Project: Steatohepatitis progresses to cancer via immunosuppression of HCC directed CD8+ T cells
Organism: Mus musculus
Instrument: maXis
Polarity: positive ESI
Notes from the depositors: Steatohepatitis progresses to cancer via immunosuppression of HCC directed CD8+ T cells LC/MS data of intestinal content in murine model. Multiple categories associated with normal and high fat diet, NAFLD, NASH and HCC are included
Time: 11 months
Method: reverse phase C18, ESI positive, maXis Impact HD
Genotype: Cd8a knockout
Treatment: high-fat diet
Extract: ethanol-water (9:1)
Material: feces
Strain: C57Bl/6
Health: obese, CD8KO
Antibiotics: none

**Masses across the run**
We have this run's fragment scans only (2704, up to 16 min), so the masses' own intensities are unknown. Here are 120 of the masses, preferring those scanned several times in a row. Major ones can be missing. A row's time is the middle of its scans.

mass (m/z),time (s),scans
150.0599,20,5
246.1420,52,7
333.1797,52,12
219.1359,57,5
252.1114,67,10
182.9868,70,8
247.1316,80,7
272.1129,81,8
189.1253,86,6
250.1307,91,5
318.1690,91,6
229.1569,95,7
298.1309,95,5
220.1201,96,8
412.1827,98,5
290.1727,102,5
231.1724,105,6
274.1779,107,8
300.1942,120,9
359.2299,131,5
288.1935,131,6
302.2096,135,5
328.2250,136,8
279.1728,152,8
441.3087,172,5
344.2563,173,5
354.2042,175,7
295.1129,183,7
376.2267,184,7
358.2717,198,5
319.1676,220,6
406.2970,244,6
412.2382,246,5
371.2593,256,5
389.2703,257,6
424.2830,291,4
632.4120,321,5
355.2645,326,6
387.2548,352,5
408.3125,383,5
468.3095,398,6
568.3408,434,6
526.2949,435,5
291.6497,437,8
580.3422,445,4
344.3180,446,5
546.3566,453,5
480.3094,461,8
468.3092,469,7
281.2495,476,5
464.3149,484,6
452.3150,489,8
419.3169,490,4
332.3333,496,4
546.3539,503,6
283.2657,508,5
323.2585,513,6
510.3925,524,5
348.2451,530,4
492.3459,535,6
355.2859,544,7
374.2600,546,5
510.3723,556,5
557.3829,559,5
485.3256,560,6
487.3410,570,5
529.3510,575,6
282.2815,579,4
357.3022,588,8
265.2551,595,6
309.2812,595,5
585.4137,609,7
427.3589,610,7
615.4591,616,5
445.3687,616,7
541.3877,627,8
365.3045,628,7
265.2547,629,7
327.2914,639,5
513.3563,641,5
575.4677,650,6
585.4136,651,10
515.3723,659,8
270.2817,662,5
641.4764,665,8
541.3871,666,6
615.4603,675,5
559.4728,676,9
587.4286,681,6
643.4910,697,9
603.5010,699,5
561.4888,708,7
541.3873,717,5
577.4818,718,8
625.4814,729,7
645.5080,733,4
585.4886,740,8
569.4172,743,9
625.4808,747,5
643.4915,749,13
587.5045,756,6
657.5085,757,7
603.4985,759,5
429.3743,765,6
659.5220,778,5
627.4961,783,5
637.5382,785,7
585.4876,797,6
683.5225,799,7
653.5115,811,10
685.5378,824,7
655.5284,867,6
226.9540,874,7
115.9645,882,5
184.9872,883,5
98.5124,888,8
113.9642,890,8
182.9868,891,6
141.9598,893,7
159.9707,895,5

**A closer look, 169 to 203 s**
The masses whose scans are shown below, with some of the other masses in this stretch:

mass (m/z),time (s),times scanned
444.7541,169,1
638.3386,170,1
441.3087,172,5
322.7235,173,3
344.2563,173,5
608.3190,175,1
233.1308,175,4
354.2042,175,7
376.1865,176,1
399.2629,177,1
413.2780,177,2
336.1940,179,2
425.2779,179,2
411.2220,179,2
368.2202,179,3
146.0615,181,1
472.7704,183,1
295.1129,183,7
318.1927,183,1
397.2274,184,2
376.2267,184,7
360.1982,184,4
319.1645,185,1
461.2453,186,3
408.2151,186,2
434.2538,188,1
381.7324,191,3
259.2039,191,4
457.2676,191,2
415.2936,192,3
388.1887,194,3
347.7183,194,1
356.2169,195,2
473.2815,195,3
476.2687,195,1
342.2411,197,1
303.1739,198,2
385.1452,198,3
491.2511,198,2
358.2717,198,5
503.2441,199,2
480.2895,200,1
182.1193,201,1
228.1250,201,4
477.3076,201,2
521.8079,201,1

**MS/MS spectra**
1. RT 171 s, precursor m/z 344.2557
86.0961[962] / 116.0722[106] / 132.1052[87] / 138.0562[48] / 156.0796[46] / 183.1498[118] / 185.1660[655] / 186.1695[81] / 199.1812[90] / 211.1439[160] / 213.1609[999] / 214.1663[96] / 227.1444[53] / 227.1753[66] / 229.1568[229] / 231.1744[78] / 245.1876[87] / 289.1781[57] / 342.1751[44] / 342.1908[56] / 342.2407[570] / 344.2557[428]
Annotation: Ion C17H34N3O4+, likely [M+H]+ of C17H33N3O4; structure open.
Peak assignments:
- m/z 86.0961 C5H12N+
- m/z 116.0722 C5H10NO2+
- m/z 138.0562 C7H8NO2+
- m/z 183.1498 C10H19N2O+ (loss of C7H15NO3)
- m/z 185.1660 C10H21N2O+ (loss of C7H13NO3)
- m/z 199.1812 C11H23N2O+ (loss of C6H11NO3)
- m/z 211.1439 C11H19N2O2+ (loss of C6H15NO2)
- m/z 213.1609 C11H21N2O2+ (loss of C6H13NO2)
- m/z 227.1753 C12H23N2O2+ (loss of C5H11NO2)
- m/z 229.1568 C11H21N2O3+ (loss of C6H13NO)
- m/z 245.1876 C12H25N2O3+ (loss of C5H9NO)
- m/z 344.2557 C17H34N3O4+ (precursor)

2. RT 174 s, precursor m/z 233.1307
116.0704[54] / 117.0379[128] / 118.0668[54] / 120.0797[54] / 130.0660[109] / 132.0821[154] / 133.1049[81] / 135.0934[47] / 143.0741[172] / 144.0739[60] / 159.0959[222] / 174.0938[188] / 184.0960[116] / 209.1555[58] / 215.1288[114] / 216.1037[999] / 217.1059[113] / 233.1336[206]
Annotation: [M+H]+ of C13H16N2O2; best candidate, uncertain: Tryptophan ethyl ester, CCOC(=O)C(N)Cc1c[nH]c2ccccc12. Class: Carboxylic acids and derivatives. A better scan would help confirm this.
Candidates for C13H16N2O2 [M+H]+, with the chance of each:
- Tryptophan ethyl ester, CCOC(=O)C(N)Cc1c[nH]c2ccccc12: 61%
- something else: 39%
Peak assignments:
- m/z 116.0704 C5H10NO2+ (loss of C8H7N)
- m/z 118.0668 C8H8N+ (loss of C5H9NO2)
- m/z 130.0660 C9H8N+ (loss of C4H9NO2)
- m/z 132.0821 C9H10N+ (loss of C4H7NO2)
- m/z 135.0934 C8H11N2+ (loss of C5H6O2)
- m/z 216.1037 C13H14NO2+ (loss of NH3)

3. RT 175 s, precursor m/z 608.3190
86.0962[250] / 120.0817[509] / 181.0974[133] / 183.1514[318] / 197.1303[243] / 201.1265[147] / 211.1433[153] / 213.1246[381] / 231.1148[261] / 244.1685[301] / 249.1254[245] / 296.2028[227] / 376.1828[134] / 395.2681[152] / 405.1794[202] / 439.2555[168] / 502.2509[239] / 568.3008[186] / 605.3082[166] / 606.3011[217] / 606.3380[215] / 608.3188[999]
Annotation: By mass alone: 120.0817 C8H10N+, 86.0962 C5H12N+. Often a marker: 120.0817 (phenylalanine immonium), 86.0962 (leucine or isoleucine immonium); isomers are possible.

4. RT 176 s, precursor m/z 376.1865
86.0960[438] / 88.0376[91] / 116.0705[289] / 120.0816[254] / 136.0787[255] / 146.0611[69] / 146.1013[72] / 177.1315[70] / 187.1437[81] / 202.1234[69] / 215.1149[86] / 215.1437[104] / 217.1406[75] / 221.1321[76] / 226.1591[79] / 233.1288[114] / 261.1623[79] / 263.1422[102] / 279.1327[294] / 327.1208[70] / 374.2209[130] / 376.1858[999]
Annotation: Ion C19H26N3O5+, likely [M+H]+ of C19H25N3O5; structure open. A better scan would help confirm this.
Peak assignments:
- m/z 86.0960 C5H12N+
- m/z 116.0705 C5H10NO2+
- m/z 120.0816 C8H10N+
- m/z 146.0611 C9H8NO+
- m/z 187.1437 C9H19N2O2+ (loss of C10H7NO3)
- m/z 202.1234 C13H16NO+ (loss of C6H10N2O4)
- m/z 215.1437 C15H19O+ (loss of C4H7N3O4)
- m/z 221.1321 C17H17+ (loss of C2H9N3O5)
- m/z 226.1591 C16H20N+ (loss of C3H6N2O5)
- m/z 233.1288 C13H17N2O2+ (loss of C6H9NO3)
- m/z 261.1623 C15H21N2O2+ (loss of C4H5NO3)
- m/z 263.1422 C14H19N2O3+ (loss of C5H7NO2)
- m/z 376.1858 C19H26N3O5+ (precursor)

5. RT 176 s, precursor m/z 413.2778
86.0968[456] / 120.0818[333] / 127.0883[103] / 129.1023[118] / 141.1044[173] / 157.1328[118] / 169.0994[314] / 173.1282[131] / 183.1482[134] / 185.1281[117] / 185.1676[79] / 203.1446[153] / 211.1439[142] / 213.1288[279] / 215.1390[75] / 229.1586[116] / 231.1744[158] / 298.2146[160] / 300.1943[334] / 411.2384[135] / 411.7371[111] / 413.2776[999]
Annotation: Ion C20H37N4O5+, likely [M+H]+ of C20H36N4O5; structure open. A better scan would help confirm this.
Peak assignments:
- m/z 86.0968 C5H12N+
- m/z 120.0818 C8H10N+
- m/z 127.0883 C6H11N2O+
- m/z 129.1023 C6H13N2O+
- m/z 169.0994 C8H13N2O2+
- m/z 173.1282 C8H17N2O2+
- m/z 185.1281 C9H17N2O2+
- m/z 203.1446 C14H19O+
- m/z 211.1439 C11H19N2O2+
- m/z 213.1288 C15H17O+
- m/z 215.1390 C10H19N2O3+ (loss of C10H18N2O2)
- m/z 298.2146 C15H28N3O3+ (loss of C5H9NO2)
- m/z 300.1943 C14H26N3O4+ (loss of C6H11NO)
- m/z 413.2776 C20H37N4O5+ (precursor)

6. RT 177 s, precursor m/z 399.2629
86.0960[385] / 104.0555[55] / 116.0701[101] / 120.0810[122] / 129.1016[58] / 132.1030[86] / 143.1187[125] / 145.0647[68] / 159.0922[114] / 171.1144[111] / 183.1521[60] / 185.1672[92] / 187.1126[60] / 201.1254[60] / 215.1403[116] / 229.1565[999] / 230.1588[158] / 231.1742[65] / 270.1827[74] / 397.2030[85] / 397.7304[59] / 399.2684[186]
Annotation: Ion C19H35N4O5+, likely [M+H]+ of C19H34N4O5; structure open.
Peak assignments:
- m/z 86.0960 C5H12N+
- m/z 120.0810 C8H10N+
- m/z 129.1016 C6H13N2O+
- m/z 132.1030 C6H14NO2+
- m/z 143.1187 C7H15N2O+
- m/z 145.0647 C10H9O+
- m/z 159.0922 C10H11N2+
- m/z 171.1144 C8H15N2O2+
- m/z 185.1672 C10H21N2O+
- m/z 187.1126 C13H15O+
- m/z 201.1254 C9H17N2O3+ (loss of C10H18N2O2)
- m/z 215.1403 C10H19N2O3+ (loss of C9H16N2O2)
- m/z 229.1565 C11H21N2O3+ (loss of C8H14N2O2)
- m/z 270.1827 C13H24N3O3+ (loss of C6H11NO2)

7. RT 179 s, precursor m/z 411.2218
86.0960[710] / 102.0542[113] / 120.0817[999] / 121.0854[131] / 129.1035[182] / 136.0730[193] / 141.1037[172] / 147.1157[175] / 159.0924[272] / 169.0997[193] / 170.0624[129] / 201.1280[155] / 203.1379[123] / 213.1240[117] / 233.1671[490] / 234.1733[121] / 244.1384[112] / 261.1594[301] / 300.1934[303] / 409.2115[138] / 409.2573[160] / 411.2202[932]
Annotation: By mass alone: 120.0817 C8H10N+, 102.0542 C4H8NO2+, 86.0960 C5H12N+. Often a marker: 120.0817 (phenylalanine immonium), 86.0960 (leucine or isoleucine immonium); isomers are possible.

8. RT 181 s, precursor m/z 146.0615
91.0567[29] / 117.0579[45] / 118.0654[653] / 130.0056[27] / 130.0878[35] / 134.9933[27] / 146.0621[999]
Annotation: Ion formula C9H8NO+; adduct and structure open.
Peak assignments:
- m/z 118.0654 C8H8N+ (loss of CO)
- m/z 146.0621 C9H8NO+ (precursor)

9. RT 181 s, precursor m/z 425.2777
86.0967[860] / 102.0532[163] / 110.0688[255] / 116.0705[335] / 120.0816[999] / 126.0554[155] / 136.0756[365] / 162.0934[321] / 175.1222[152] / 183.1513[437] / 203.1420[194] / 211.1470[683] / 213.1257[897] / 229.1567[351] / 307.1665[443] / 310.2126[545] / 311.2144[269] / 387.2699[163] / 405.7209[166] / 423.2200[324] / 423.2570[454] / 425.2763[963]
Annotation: Best ion formula, uncertain: C21H37N4O5+. A better scan would help confirm this.
Peak assignments:
- m/z 86.0967 C5H12N+
- m/z 116.0705 C5H10NO2+
- m/z 120.0816 C8H10N+
- m/z 126.0554 C6H8NO2+
- m/z 136.0756 C8H10NO+
- m/z 162.0934 C10H12NO+
- m/z 183.1513 C10H19N2O+
- m/z 211.1470 C11H19N2O2+
- m/z 213.1257 C10H17N2O3+
- m/z 229.1567 C11H21N2O3+ (loss of C10H16N2O2)
- m/z 307.1665 C16H23N2O4+ (loss of C5H14N2O)
- m/z 310.2126 C16H28N3O3+ (loss of C5H9NO2)
- m/z 425.2763 C21H37N4O5+ (precursor)

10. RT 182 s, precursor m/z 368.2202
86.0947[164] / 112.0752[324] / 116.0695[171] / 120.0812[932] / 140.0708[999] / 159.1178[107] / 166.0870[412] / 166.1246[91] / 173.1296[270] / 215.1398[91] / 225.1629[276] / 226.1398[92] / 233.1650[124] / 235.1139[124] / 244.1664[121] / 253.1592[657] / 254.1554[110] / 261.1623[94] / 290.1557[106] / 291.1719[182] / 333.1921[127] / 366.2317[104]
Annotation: Best ion formula, uncertain: C18H30N3O5+. A better scan would help confirm this.
Peak assignments:
- m/z 112.0752 C6H10NO+
- m/z 120.0812 C8H10N+
- m/z 140.0708 C7H10NO2+
- m/z 159.1178 C12H15+
- m/z 166.0870 C9H12NO2+
- m/z 166.1246 C10H16NO+
- m/z 173.1296 C8H17N2O2+ (loss of C10H13NO3)
- m/z 215.1398 C10H19N2O3+ (loss of C8H11NO2)
- m/z 226.1398 C7H20N3O5+ (loss of C11H10)
- m/z 233.1650 C14H21N2O+ (loss of C4H9NO4)
- m/z 235.1139 C17H15O+
- m/z 244.1664 C11H22N3O3+ (loss of C7H8O2)
- m/z 254.1554 C17H20NO+
- m/z 261.1623 C15H21N2O2+ (loss of C3H9NO3)
- m/z 291.1719 C16H23N2O3+ (loss of C2H7NO2)

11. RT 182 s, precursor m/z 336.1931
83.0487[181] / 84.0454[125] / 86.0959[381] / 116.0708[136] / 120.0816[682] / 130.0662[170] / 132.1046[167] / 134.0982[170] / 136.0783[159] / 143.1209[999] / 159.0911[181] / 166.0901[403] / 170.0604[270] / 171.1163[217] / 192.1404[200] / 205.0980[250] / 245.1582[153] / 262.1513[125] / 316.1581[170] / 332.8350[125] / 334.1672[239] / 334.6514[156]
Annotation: Best ion formula, uncertain: C17H26N3O4+.
Candidates for C17H25N3O4 [M+H]+, with the chance of each:
- Gly-Leu-Phe, CC(C)CC(NC(=O)CN)C(=O)NC(Cc1ccccc1)C(=O)O: 31%
- Leu-Gly-Phe, CC(C)CC(N)C(=O)NCC(=O)NC(Cc1ccccc1)C(=O)O: 12%
- something else: 57%
Peak assignments:
- m/z 83.0487 C5H7O+
- m/z 84.0454 C4H6NO+
- m/z 86.0959 C5H12N+
- m/z 116.0708 C5H10NO2+
- m/z 120.0816 C8H10N+
- m/z 130.0662 C9H8N+
- m/z 134.0982 C9H12N+
- m/z 170.0604 C11H8NO+
- m/z 171.1163 C13H15+ (loss of C4H11N3O4)
- m/z 192.1404 C12H18NO+ (loss of C5H8N2O3)
- m/z 205.0980 C11H13N2O2+ (loss of C6H13NO2)

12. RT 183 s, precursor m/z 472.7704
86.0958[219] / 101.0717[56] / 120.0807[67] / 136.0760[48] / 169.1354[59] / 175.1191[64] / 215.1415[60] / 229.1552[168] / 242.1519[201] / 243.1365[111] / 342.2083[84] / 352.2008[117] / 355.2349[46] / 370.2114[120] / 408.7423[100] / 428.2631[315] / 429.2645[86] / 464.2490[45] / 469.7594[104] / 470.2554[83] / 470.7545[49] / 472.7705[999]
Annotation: By mass alone: 169.1354 C9H17N2O+, 101.0717 C4H9N2O+, 86.0958 C5H12N+. Often a marker: 86.0958 (leucine or isoleucine immonium); isomers are possible.

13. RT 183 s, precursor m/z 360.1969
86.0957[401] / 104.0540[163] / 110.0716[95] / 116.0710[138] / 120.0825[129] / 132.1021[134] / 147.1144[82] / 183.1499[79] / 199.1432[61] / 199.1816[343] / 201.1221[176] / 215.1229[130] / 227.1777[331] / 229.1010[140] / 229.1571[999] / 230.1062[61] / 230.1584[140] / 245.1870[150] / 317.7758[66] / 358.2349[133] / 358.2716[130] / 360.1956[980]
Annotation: Ion C16H30N3O4S+, likely [M+H]+ of C16H29N3O4S; structure open.
Candidates for C16H29N3O4S [M+H]+, with the chance of each:
- Met-Pro-Ile, CCC(C)C(NC(=O)C1CCCN1C(=O)C(N)CCSC)C(=O)O: 15%
- Met-Pro-Leu, CSCCC(N)C(=O)N1CCCC1C(=O)NC(CC(C)C)C(=O)O: 5%
- something else: 80%
Peak assignments:
- m/z 86.0957 C5H12N+
- m/z 104.0540 C4H10NS+
- m/z 110.0716 C5H8N3+
- m/z 116.0710 C5H10NO2+
- m/z 120.0825 C8H10N+
- m/z 132.1021 C6H14NO2+
- m/z 147.1144 C6H15N2O2+
- m/z 183.1499 C10H19N2O+ (loss of C6H11NO3S)
- m/z 199.1816 C11H23N2O+ (loss of C5H7NO3S)
- m/z 215.1229 C10H19N2OS+ (loss of C6H11NO3)
- m/z 227.1777 C12H23N2O2+ (loss of C4H7NO2S)
- m/z 229.1010 C10H17N2O2S+ (loss of C6H13NO2)
- m/z 229.1571 C11H21N2O3+ (loss of C5H9NOS)
- m/z 245.1870 C12H25N2O3+ (loss of C4H5NOS)
- m/z 360.1956 C16H30N3O4S+ (precursor)

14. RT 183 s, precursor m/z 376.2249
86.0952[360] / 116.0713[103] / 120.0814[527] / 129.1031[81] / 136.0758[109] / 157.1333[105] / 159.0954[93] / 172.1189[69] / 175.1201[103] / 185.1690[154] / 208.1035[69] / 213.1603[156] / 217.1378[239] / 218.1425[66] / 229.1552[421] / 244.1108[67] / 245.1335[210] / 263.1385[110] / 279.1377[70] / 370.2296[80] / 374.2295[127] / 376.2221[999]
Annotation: Best ion formula, uncertain: C20H30N3O4+.
Candidates for C20H29N3O4 [M+H]+, with the chance of each:
- Phe-Pro-Ile, CCC(C)C(NC(=O)C1CCCN1C(=O)C(N)Cc1ccccc1)C(=O)O: 21%
- Leu-Phe-Pro, CC(C)CC(N)C(=O)NC(Cc1ccccc1)C(=O)N1CCCC1C(=O)O: 5%
- Ile-Phe-Pro, CCC(C)C(N)C(=O)NC(Cc1ccccc1)C(=O)N1CCCC1C(=O)O: 4%
- something else: 70%
Peak assignments:
- m/z 116.0713 C5H10NO2+
- m/z 120.0814 C8H10N+
- m/z 129.1031 C6H13N2O+
- m/z 136.0758 C8H10NO+
- m/z 157.1333 C8H17N2O+
- m/z 213.1603 C11H21N2O2+ (loss of C9H9NO2)
- m/z 229.1552 C11H21N2O3+ (loss of C9H9NO)
- m/z 245.1335 C19H17+
- m/z 263.1385 C14H19N2O3+ (loss of C6H11NO)
- m/z 376.2221 C20H30N3O4+ (precursor)

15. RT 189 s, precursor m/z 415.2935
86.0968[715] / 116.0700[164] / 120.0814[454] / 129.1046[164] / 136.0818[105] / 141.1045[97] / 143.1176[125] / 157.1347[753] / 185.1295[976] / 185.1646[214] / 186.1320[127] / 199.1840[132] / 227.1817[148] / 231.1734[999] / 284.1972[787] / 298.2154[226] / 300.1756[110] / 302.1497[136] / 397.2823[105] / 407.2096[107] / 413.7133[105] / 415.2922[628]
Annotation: Ion C20H39N4O5+, likely [M+H]+ of C20H38N4O5; structure open.
Peak assignments:
- m/z 86.0968 C5H12N+
- m/z 120.0814 C8H10N+
- m/z 143.1176 C7H15N2O+
- m/z 157.1347 C8H17N2O+
- m/z 185.1295 C9H17N2O2+
- m/z 185.1646 C10H21N2O+
- m/z 227.1817 C17H23+
- m/z 231.1734 C11H23N2O3+ (loss of C9H16N2O2)
- m/z 284.1972 C14H26N3O3+ (loss of C6H13NO2)
- m/z 298.2154 C15H28N3O3+ (loss of C5H11NO2)
- m/z 397.2823 C20H37N4O4+ (loss of H2O)
- m/z 415.2922 C20H39N4O5+ (precursor)

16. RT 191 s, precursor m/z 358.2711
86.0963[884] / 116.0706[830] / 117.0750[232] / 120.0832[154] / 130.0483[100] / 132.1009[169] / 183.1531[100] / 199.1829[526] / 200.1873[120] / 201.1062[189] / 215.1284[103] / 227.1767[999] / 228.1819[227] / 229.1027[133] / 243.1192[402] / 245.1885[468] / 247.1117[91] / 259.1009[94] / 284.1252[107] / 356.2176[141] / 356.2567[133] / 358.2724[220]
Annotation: Ion C18H36N3O4+, likely [M+H]+ of C18H35N3O4; structure open. A better scan would help confirm this.
Candidates for C18H35N3O4 [M+H]+, with the chance of each:
- Leu-leu-leu, CC(C)CC(N)C(=O)NC(CC(C)C)C(=O)NC(CC(C)C)C(=O)O: 6%
- Ile-Ile-Ile, CCC(C)C(N)C(=O)NC(C(=O)NC(C(=O)O)C(C)CC)C(C)CC: 4%
- something else: 90%
Peak assignments:
- m/z 86.0963 C5H12N+
- m/z 116.0706 C5H10NO2+
- m/z 199.1829 C11H23N2O+ (loss of C7H13NO3)
- m/z 215.1284 C11H19O4+ (loss of C7H17N3)
- m/z 227.1767 C12H23N2O2+ (loss of C6H13NO2)
- m/z 245.1885 C12H25N2O3+ (loss of C6H11NO)
- m/z 358.2724 C18H36N3O4+ (precursor)

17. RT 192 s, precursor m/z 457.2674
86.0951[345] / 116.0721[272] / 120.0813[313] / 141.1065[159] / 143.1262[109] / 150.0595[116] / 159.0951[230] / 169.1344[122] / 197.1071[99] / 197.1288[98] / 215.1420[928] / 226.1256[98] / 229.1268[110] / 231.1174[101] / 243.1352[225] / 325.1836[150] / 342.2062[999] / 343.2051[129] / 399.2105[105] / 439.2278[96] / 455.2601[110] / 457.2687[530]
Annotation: Best ion formula, uncertain: C21H37N4O7+. A better scan would help confirm this.
Peak assignments:
- m/z 116.0721 C5H10NO2+
- m/z 120.0813 C8H10N+
- m/z 169.1344 C9H17N2O+
- m/z 197.1071 C13H13N2+
- m/z 197.1288 C10H17N2O2+
- m/z 226.1256 C15H16NO+
- m/z 231.1174 C18H15+
- m/z 243.1352 C11H19N2O4+
- m/z 342.2062 C16H28N3O5+ (loss of C5H9NO2)
- m/z 343.2051 C20H27N2O3+
- m/z 457.2687 C21H37N4O7+ (precursor)

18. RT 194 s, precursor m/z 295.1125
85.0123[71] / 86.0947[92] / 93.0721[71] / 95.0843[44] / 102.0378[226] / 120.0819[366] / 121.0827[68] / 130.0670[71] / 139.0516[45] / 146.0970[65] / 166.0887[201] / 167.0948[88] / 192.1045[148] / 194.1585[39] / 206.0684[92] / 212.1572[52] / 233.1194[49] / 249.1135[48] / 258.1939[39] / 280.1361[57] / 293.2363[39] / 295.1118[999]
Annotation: Ion C14H19N2O3S+, likely [M+H]+ of C14H18N2O3S; structure open. A better scan would help confirm this.
Candidates for C14H18N2O3S [M+H]+, with the chance of each:
- CC1NC(C(=O)NC(Cc2ccccc2)C(=O)O)CS1: 18%
- something else: 82%
Peak assignments:
- m/z 85.0123 C4H5S+
- m/z 102.0378 C4H8NS+ (loss of C10H11NO3)
- m/z 120.0819 C8H10N+ (loss of C6H9NO3S)
- m/z 130.0670 C9H8N+ (loss of C5H11NO3S)
- m/z 139.0516 C6H7N2O2+ (loss of C8H12OS)
- m/z 146.0970 C10H12N+ (loss of C4H7NO3S)
- m/z 192.1045 C11H14NO2+ (loss of C3H5NOS)
- m/z 233.1194 C14H17O3+ (loss of H2N2S)
- m/z 295.1118 C14H19N2O3S+ (precursor)

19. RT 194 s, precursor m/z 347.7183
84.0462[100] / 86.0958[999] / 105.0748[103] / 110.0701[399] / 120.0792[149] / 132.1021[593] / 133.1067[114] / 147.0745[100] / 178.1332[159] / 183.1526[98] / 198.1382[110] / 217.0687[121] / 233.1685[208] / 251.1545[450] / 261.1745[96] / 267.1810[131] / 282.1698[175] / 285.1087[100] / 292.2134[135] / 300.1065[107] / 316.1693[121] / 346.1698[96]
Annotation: By mass alone: 86.0958 C5H12N+, 84.0462 C4H6NO+. Often a marker: 86.0958 (leucine or isoleucine immonium); isomers are possible.

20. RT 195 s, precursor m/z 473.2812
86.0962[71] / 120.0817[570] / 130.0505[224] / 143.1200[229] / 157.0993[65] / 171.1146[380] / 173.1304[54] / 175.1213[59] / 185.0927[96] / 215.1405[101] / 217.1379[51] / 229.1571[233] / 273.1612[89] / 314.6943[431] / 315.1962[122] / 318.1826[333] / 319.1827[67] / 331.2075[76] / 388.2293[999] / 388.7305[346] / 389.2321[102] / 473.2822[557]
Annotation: Ion C25H37N4O5+, likely [M+H]+ of C25H36N4O5; structure open. A better scan would help confirm this.
Candidates for C25H36N4O5 [M+H]+, with the chance of each:
- CCC(C)C(NC(=O)C1CCCN1C(=O)C(Cc1ccccc1)NC(=O)C1CCCN1)C(=O)O (in silico): 14%
- something else: 86%
Peak assignments:
- m/z 86.0962 C5H12N+
- m/z 120.0817 C8H10N+
- m/z 130.0505 C5H8NO3+
- m/z 143.1200 C7H15N2O+
- m/z 157.0993 C7H13N2O2+
- m/z 171.1146 C8H15N2O2+
- m/z 173.1304 C8H17N2O2+
- m/z 185.0927 C8H13N2O3+
- m/z 215.1405 C10H19N2O3+
- m/z 229.1571 C11H21N2O3+
- m/z 273.1612 C16H21N2O2+
- m/z 315.1962 C20H27O3+ (loss of C5H10N4O2)
- m/z 318.1826 C17H24N3O3+ (loss of C8H13NO2)
- m/z 473.2822 C25H37N4O5+ (precursor)

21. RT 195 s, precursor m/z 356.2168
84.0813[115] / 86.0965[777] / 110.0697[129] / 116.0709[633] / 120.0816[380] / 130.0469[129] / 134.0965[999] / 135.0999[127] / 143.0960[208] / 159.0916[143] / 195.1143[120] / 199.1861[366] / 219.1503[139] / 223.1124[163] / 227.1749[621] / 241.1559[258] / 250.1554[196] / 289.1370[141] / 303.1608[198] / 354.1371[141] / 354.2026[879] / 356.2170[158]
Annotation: Best ion formula, uncertain: C17H30N3O5+.
Peak assignments:
- m/z 84.0813 C5H10N+
- m/z 86.0965 C5H12N+
- m/z 116.0709 C5H10NO2+
- m/z 120.0816 C8H10N+
- m/z 134.0965 C9H12N+
- m/z 159.0916 C10H11N2+
- m/z 195.1143 C10H15N2O2+ (loss of C7H15NO3)
- m/z 219.1503 C13H19N2O+ (loss of C4H11NO4)
- m/z 223.1124 C16H15O+
- m/z 227.1749 C12H23N2O2+ (loss of C5H7NO3)
- m/z 241.1559 C12H21N2O3+ (loss of C5H9NO2)
- m/z 250.1554 C13H20N3O2+ (loss of C4H10O3)
- m/z 356.2170 C17H30N3O5+ (precursor)

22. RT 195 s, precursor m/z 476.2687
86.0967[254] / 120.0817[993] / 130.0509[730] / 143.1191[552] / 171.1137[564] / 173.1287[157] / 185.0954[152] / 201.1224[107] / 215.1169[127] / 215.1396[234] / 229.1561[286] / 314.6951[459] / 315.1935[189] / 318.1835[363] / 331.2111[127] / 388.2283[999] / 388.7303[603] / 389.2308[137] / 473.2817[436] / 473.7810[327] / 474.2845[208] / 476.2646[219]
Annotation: By mass alone: 130.0509 C5H8NO3+, 120.0817 C8H10N+, 86.0967 C5H12N+. Often a marker: 120.0817 (phenylalanine immonium), 86.0967 (leucine or isoleucine immonium); isomers are possible.

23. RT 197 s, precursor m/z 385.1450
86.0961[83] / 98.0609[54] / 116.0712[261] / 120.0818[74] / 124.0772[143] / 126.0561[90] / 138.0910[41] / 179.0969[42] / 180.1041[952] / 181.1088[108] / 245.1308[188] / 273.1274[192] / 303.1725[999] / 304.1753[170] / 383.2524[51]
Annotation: By mass alone: 124.0772 C7H10NO+, 120.0818 C8H10N+, 116.0712 C5H10NO2+, 86.0961 C5H12N+.

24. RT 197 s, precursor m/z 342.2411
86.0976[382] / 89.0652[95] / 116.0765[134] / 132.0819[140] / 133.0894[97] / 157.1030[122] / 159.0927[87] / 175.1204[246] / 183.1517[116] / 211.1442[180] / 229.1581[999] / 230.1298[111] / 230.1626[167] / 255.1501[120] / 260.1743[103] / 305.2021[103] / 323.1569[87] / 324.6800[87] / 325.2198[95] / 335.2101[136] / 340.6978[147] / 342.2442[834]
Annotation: By mass alone: 132.0819 C9H10N+, 86.0976 C5H12N+. Often a marker: 86.0976 (leucine or isoleucine immonium); isomers are possible. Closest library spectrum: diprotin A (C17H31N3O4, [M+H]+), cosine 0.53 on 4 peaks; too weak to name it.

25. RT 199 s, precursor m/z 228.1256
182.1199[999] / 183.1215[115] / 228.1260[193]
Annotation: Ion C11H18NO4+, likely [M+H]+ of C11H17NO4; structure open. Class: Carboxylic acids and derivatives.
Candidates for C11H17NO4 [M+H]+, with the chance of each:
- 2-(2,6-dioxopiperidin-1-yl)-4-methylpentanoic acid, CC(C)CC(C(=O)O)N1C(=O)CCCC1=O: 15%
- 2-(2,6-dioxopiperidin-1-yl)-3-methylpentanoic acid, CCC(C)C(C(=O)O)N1C(=O)CCCC1=O: 14%
- 2-(2,6-dioxopiperidin-1-yl)hexanoic acid, CCCCC(C(=O)O)N1C(=O)CCCC1=O: 8%
- something else: 63%
Peak assignments:
- m/z 182.1199 C10H16NO2+ (loss of CH2O2)
- m/z 228.1260 C11H18NO4+ (precursor)

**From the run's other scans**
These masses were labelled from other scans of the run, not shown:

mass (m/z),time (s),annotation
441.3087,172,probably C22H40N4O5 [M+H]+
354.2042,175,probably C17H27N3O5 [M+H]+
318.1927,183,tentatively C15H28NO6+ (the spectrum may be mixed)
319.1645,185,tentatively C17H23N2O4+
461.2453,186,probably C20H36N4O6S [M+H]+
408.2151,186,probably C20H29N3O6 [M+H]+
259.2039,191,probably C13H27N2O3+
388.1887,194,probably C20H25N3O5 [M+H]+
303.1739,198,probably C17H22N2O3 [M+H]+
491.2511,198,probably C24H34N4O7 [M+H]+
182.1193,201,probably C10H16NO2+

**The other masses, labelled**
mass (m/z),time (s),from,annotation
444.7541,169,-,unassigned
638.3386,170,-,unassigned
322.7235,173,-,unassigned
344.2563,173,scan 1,probably C17H33N3O4 [M+H]+
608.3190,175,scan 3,unassigned
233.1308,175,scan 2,"tentatively Tryptophan ethyl ester, C13H16N2O2 [M+H]+"
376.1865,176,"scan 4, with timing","probably C19H25N3O5 [M+H]+, though it may just be [M+Na]+ of the molecule that gives 354.2042 (C17H27N3O5)"
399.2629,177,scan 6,probably C19H34N4O5 [M+H]+
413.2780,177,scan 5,probably C20H36N4O5 [M+H]+
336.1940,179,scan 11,tentatively C17H26N3O4+
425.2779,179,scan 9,tentatively C21H37N4O5+
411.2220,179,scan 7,unassigned
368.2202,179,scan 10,tentatively C18H30N3O5+
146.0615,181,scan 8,C9H8NO+
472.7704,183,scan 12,unassigned
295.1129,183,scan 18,probably C14H18N2O3S [M+H]+
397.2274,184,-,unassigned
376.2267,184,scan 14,tentatively C20H30N3O4+
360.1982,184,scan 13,probably C16H29N3O4S [M+H]+
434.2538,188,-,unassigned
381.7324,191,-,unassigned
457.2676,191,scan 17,tentatively C21H37N4O7+
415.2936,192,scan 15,probably C20H38N4O5 [M+H]+
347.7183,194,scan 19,unassigned
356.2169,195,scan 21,tentatively C17H30N3O5+
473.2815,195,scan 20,probably C25H36N4O5 [M+H]+
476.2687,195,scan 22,unassigned
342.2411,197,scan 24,unassigned
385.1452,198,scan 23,unassigned
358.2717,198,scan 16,probably C18H35N3O4 [M+H]+
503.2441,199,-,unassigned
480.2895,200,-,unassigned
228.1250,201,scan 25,probably C11H17NO4 [M+H]+
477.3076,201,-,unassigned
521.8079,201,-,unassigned